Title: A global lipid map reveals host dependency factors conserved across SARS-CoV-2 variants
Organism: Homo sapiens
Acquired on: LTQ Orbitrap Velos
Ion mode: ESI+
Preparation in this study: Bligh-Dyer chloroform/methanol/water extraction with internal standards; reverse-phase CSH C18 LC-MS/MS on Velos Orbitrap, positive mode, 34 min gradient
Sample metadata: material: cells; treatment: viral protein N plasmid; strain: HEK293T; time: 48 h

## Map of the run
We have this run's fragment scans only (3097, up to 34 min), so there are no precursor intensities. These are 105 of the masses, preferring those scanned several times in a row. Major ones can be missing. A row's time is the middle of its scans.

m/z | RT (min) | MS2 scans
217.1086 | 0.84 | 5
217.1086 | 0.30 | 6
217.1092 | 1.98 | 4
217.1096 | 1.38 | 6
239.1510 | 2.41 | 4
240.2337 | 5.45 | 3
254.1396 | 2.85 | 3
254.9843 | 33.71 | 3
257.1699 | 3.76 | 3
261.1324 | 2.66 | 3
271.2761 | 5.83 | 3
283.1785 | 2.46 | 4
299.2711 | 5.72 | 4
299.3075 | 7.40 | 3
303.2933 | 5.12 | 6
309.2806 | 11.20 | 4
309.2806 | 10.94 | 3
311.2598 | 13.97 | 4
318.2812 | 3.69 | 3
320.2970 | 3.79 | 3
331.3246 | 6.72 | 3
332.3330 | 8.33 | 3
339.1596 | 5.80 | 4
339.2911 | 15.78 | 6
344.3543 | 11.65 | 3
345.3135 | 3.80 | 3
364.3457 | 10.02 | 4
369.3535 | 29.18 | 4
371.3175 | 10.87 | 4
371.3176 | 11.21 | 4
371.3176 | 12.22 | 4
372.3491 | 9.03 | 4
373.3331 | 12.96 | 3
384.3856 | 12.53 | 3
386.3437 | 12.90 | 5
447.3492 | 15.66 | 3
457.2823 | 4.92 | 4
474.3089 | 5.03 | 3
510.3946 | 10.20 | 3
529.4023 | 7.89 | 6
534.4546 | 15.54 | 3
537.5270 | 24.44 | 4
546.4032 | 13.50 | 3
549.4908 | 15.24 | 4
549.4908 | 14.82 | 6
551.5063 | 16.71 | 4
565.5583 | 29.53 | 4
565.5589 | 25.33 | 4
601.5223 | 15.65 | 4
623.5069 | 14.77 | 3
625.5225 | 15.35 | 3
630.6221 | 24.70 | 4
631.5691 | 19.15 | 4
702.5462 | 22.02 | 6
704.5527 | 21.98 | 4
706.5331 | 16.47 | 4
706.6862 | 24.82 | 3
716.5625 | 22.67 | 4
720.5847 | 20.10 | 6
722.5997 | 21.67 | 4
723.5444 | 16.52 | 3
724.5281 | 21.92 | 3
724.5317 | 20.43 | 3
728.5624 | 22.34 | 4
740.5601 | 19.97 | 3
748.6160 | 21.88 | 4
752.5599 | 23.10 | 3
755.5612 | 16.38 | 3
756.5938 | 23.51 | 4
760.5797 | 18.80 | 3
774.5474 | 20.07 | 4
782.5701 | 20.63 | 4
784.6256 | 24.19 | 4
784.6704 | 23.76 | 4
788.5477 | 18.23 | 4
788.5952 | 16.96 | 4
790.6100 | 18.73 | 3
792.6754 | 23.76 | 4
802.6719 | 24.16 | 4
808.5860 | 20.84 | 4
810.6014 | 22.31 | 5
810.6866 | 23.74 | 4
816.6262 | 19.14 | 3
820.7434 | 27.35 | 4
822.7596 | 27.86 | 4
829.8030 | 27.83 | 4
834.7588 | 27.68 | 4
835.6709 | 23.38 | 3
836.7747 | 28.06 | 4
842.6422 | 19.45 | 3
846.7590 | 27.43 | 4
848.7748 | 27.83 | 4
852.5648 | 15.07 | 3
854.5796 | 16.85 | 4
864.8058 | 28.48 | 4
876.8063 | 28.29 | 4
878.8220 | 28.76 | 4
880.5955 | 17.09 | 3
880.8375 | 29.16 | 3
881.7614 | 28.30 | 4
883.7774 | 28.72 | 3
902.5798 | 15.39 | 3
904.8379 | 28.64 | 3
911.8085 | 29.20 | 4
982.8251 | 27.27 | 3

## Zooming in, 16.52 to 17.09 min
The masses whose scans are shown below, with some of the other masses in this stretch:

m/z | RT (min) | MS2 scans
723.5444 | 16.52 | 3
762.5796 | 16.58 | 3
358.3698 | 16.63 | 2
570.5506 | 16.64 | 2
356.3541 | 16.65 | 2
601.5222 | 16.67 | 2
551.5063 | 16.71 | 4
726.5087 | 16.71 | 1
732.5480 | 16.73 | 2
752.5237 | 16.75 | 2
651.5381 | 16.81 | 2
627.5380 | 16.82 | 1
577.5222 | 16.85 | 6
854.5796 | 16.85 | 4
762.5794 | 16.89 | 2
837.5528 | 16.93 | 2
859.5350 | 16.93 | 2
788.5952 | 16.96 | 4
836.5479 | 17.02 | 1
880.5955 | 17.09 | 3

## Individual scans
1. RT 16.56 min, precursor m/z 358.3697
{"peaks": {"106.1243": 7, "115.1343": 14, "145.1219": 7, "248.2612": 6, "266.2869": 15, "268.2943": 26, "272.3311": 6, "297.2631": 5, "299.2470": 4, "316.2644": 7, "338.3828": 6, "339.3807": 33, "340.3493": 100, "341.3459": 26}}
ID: Tentative composition C22H48NO2+.

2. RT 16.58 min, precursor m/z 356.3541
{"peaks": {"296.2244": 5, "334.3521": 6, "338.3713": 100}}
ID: Ion formula C22H46NO2+; adduct and structure open. Much of the strong signal is not assigned to this ion.

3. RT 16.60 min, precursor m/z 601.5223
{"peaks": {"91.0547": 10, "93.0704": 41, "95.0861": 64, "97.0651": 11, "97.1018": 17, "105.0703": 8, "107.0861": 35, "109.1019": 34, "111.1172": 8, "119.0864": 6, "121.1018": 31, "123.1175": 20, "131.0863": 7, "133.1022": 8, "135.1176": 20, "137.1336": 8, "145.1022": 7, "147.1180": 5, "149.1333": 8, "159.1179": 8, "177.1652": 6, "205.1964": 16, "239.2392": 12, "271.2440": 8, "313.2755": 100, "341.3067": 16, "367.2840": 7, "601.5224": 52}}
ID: Tentative composition C39H69O4+.
Peak assignments: 91.0547: C7H7+; 93.0704: C7H9+; 95.0861: C7H11+; 97.0651: C6H9O+; 97.1018: C7H13+; 105.0703: C8H9+; 107.0861: C8H11+; 109.1019: C8H13+; 111.1172: C8H15+; 119.0864: C9H11+; 121.1018: C9H13+; 123.1175: C9H15+; 131.0863: C10H11+; 133.1022: C10H13+; 135.1176: C10H15+; 137.1336: C10H17+; 145.1022: C11H13+; 147.1180: C11H15+; 149.1333: C11H17+; 159.1179: C12H15+; 177.1652: C13H21+; 205.1964: C15H25+; 239.2392: C16H31O+; 271.2440: C20H31+; 313.2755: C19H37O3+; 341.3067: C21H41O3+; 601.5224: precursor

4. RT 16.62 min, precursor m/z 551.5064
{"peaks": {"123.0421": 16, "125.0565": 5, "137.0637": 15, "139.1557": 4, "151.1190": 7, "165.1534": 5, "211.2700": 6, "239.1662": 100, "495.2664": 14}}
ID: Tentative composition C35H67O4+. Confidence 0.72.
Peak assignments: 239.1662: C14H23O3+

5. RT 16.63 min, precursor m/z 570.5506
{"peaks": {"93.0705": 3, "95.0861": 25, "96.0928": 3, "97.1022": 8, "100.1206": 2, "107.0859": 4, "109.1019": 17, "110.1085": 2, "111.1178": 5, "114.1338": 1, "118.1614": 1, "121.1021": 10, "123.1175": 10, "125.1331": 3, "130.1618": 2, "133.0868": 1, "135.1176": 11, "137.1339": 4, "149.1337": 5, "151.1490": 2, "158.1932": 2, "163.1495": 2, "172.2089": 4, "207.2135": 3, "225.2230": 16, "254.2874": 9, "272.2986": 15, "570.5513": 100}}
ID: Tentative composition C35H72NO4+. A better scan would help confirm this. Confidence 0.55.
Peak assignments: 93.0705: C7H9+; 95.0861: C7H11+; 97.1022: C7H13+; 107.0859: C8H11+; 109.1019: C8H13+; 111.1178: C8H15+; 121.1021: C9H13+; 123.1175: C9H15+; 125.1331: C9H17+; 135.1176: C10H15+; 137.1339: C10H17+; 149.1337: C11H17+; 151.1490: C11H19+; 163.1495: C12H19+; 225.2230: C15H29O+; 570.5513: precursor

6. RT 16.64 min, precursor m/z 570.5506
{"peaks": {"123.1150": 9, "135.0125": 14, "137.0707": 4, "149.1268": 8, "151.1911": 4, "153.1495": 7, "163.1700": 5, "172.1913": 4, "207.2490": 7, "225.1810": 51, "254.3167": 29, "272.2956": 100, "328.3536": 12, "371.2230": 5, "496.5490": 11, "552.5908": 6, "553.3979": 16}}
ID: Tentative composition C35H72NO4+. A better scan would help confirm this.

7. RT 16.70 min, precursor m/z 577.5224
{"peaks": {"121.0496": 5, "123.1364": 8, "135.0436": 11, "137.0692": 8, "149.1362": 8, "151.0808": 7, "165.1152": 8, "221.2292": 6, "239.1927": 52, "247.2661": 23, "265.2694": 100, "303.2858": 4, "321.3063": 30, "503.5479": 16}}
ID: Tentative composition C37H69O4+. Much of the strong signal is not assigned to this ion.

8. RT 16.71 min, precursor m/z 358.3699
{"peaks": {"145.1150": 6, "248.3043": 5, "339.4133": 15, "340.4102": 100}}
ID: Tentative composition C22H48NO2+. Much of the strong signal is not assigned to this ion.

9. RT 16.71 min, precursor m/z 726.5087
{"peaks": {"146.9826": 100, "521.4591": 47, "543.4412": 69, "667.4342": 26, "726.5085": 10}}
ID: Ion C38H74NNaO8P+, likely [M+Na]+ of C38H74NO8P; structure open. Confidence 0.87. Class: Glycerophospholipids.
Peak assignments: 146.9826: C2H5NaO4P+; 521.4591: C33H61O4+; 543.4412: C33H60NaO4+; 667.4342: C35H65NaO8P+ (C3H9N lost); 726.5085: precursor

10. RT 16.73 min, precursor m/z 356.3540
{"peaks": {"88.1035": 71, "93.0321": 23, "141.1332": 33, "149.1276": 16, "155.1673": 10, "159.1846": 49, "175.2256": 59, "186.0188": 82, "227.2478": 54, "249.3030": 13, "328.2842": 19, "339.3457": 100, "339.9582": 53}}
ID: Tentative composition C22H46NO2+. Much of the strong signal is not assigned to this ion.

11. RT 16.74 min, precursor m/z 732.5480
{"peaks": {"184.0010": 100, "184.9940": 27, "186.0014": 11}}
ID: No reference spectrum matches. Formula candidates: C40H78NO8S+ 0.14.

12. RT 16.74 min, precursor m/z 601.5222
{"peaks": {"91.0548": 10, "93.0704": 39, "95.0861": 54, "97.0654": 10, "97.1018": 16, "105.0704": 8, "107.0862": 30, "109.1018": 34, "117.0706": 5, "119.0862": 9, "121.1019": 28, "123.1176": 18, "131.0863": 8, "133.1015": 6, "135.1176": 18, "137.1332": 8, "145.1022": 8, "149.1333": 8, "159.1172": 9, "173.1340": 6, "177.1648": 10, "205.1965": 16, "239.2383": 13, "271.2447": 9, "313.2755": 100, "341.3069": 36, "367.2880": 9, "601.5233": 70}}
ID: Tentative composition C39H69O4+.
Peak assignments: 91.0548: C7H7+; 93.0704: C7H9+; 95.0861: C7H11+; 97.0654: C6H9O+; 97.1018: C7H13+; 105.0704: C8H9+; 107.0862: C8H11+; 109.1018: C8H13+; 117.0706: C9H9+; 119.0862: C9H11+; 121.1019: C9H13+; 123.1176: C9H15+; 131.0863: C10H11+; 133.1015: C10H13+; 135.1176: C10H15+; 137.1332: C10H17+; 145.1022: C11H13+; 149.1333: C11H17+; 159.1172: C12H15+; 173.1340: C13H17+; 177.1648: C13H21+; 205.1965: C15H25+; 239.2383: C16H31O+; 313.2755: C19H37O3+; 341.3069: C21H41O3+; 601.5233: precursor

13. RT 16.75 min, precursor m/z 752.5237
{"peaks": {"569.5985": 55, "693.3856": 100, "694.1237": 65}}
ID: Ion formula C40H76NNaO8P+; adduct and structure open. A better scan would help confirm this. Much of the strong signal is not assigned to this ion.

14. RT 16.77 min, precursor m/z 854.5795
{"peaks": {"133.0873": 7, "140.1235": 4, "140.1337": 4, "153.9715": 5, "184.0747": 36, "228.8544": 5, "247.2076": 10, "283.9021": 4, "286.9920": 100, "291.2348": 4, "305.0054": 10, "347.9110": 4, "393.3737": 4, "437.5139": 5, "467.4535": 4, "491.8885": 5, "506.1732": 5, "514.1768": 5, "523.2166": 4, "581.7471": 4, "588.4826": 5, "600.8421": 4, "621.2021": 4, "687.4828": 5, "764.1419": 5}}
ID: Tentative composition C43H85NO13P+. A better scan would help confirm this.

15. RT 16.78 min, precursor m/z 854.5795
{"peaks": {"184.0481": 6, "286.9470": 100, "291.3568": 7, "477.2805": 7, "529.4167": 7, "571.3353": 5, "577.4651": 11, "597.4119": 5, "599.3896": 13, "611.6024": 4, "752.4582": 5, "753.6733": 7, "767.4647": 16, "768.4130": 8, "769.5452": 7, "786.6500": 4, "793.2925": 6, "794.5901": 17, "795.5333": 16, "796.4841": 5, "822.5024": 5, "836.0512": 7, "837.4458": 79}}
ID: Tentative composition C43H85NO13P+.

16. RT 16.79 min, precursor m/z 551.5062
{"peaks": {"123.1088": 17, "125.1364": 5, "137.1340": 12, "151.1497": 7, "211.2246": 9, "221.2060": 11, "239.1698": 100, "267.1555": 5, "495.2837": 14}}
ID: Ion formula C35H67O4+; adduct and structure open. A better scan would help confirm this. Much of the strong signal is not assigned to this ion.

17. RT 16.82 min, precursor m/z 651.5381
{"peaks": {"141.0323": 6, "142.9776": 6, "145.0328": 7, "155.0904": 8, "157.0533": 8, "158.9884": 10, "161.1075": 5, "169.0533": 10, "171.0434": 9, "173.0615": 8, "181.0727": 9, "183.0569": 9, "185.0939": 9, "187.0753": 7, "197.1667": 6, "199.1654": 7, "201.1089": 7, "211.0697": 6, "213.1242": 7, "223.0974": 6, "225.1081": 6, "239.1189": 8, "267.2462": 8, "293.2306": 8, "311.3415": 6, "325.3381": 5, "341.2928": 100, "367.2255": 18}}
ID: Tentative composition C43H71O4+. A better scan would help confirm this. Much of the strong signal is not assigned to this ion.

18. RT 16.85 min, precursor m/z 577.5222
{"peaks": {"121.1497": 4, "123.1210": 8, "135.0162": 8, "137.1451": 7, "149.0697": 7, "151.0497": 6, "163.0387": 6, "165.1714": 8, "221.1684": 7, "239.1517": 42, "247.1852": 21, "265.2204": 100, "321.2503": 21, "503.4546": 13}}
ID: Ion formula C37H69O4+; adduct and structure open. A better scan would help confirm this. Much of the strong signal is not assigned to this ion.

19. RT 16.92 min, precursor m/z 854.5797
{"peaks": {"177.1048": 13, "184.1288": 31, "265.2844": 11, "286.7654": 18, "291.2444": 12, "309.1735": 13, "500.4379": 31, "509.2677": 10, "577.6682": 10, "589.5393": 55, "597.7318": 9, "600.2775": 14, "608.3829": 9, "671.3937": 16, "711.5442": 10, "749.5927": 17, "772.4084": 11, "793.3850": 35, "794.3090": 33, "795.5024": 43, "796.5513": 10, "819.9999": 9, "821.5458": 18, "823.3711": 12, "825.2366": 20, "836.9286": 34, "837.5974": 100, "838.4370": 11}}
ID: Tentative composition C43H85NO13P+.

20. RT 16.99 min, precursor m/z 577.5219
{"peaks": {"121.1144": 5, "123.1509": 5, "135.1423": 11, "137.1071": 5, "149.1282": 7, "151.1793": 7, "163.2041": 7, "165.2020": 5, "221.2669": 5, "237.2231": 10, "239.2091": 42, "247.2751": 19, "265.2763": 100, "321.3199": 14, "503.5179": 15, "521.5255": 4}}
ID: Tentative composition C37H69O4+. Much of the strong signal is not assigned to this ion.

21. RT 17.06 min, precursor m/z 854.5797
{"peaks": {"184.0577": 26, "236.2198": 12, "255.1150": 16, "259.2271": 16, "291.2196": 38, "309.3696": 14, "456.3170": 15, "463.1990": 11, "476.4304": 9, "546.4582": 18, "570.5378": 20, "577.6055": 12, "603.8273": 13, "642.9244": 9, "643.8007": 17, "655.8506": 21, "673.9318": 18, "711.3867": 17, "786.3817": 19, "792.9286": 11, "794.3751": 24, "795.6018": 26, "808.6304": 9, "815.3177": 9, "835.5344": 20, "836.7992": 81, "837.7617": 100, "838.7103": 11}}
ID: Tentative composition C43H85NO13P+. A better scan would help confirm this. Much of the strong signal is not assigned to this ion.

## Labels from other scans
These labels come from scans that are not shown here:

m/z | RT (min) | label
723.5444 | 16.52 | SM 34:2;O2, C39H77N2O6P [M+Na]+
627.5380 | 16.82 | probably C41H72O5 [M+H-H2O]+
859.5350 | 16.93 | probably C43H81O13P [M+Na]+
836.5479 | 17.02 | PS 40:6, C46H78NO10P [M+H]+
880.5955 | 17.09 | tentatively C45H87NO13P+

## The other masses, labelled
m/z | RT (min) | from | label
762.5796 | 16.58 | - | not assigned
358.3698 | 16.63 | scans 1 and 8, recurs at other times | tentatively C22H48NO2+ (perhaps background, or a peak's tail)
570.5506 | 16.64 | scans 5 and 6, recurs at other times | tentatively C35H72NO4+ (perhaps background, or a peak's tail)
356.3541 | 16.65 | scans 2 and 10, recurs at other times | probably C22H46NO2+ (the spectrum may be mixed) (perhaps background, or a peak's tail)
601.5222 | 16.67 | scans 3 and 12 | tentatively C39H69O4+
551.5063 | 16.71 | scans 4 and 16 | tentatively C35H67O4+
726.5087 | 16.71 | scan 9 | probably C38H74NO8P [M+Na]+
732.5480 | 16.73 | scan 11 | not assigned
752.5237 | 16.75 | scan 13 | probably C40H76NNaO8P+ (the spectrum may be mixed)
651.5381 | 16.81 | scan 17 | tentatively C43H71O4+ (the spectrum may be mixed)
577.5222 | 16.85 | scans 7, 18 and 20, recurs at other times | tentatively C37H69O4+ (the spectrum may be mixed) (perhaps background, or a peak's tail)
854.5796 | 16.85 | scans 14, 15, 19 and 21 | tentatively C43H85NO13P+
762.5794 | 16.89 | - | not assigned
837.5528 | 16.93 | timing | probably [M+H]+ of the molecule that gives 859.5350 (C43H81O13P)
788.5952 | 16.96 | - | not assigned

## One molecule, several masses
- At 16.93 min, 2 masses probably come from one molecule, C43H81O13P: 859.5350 [M+Na]+ and 837.5528 [M+H]+.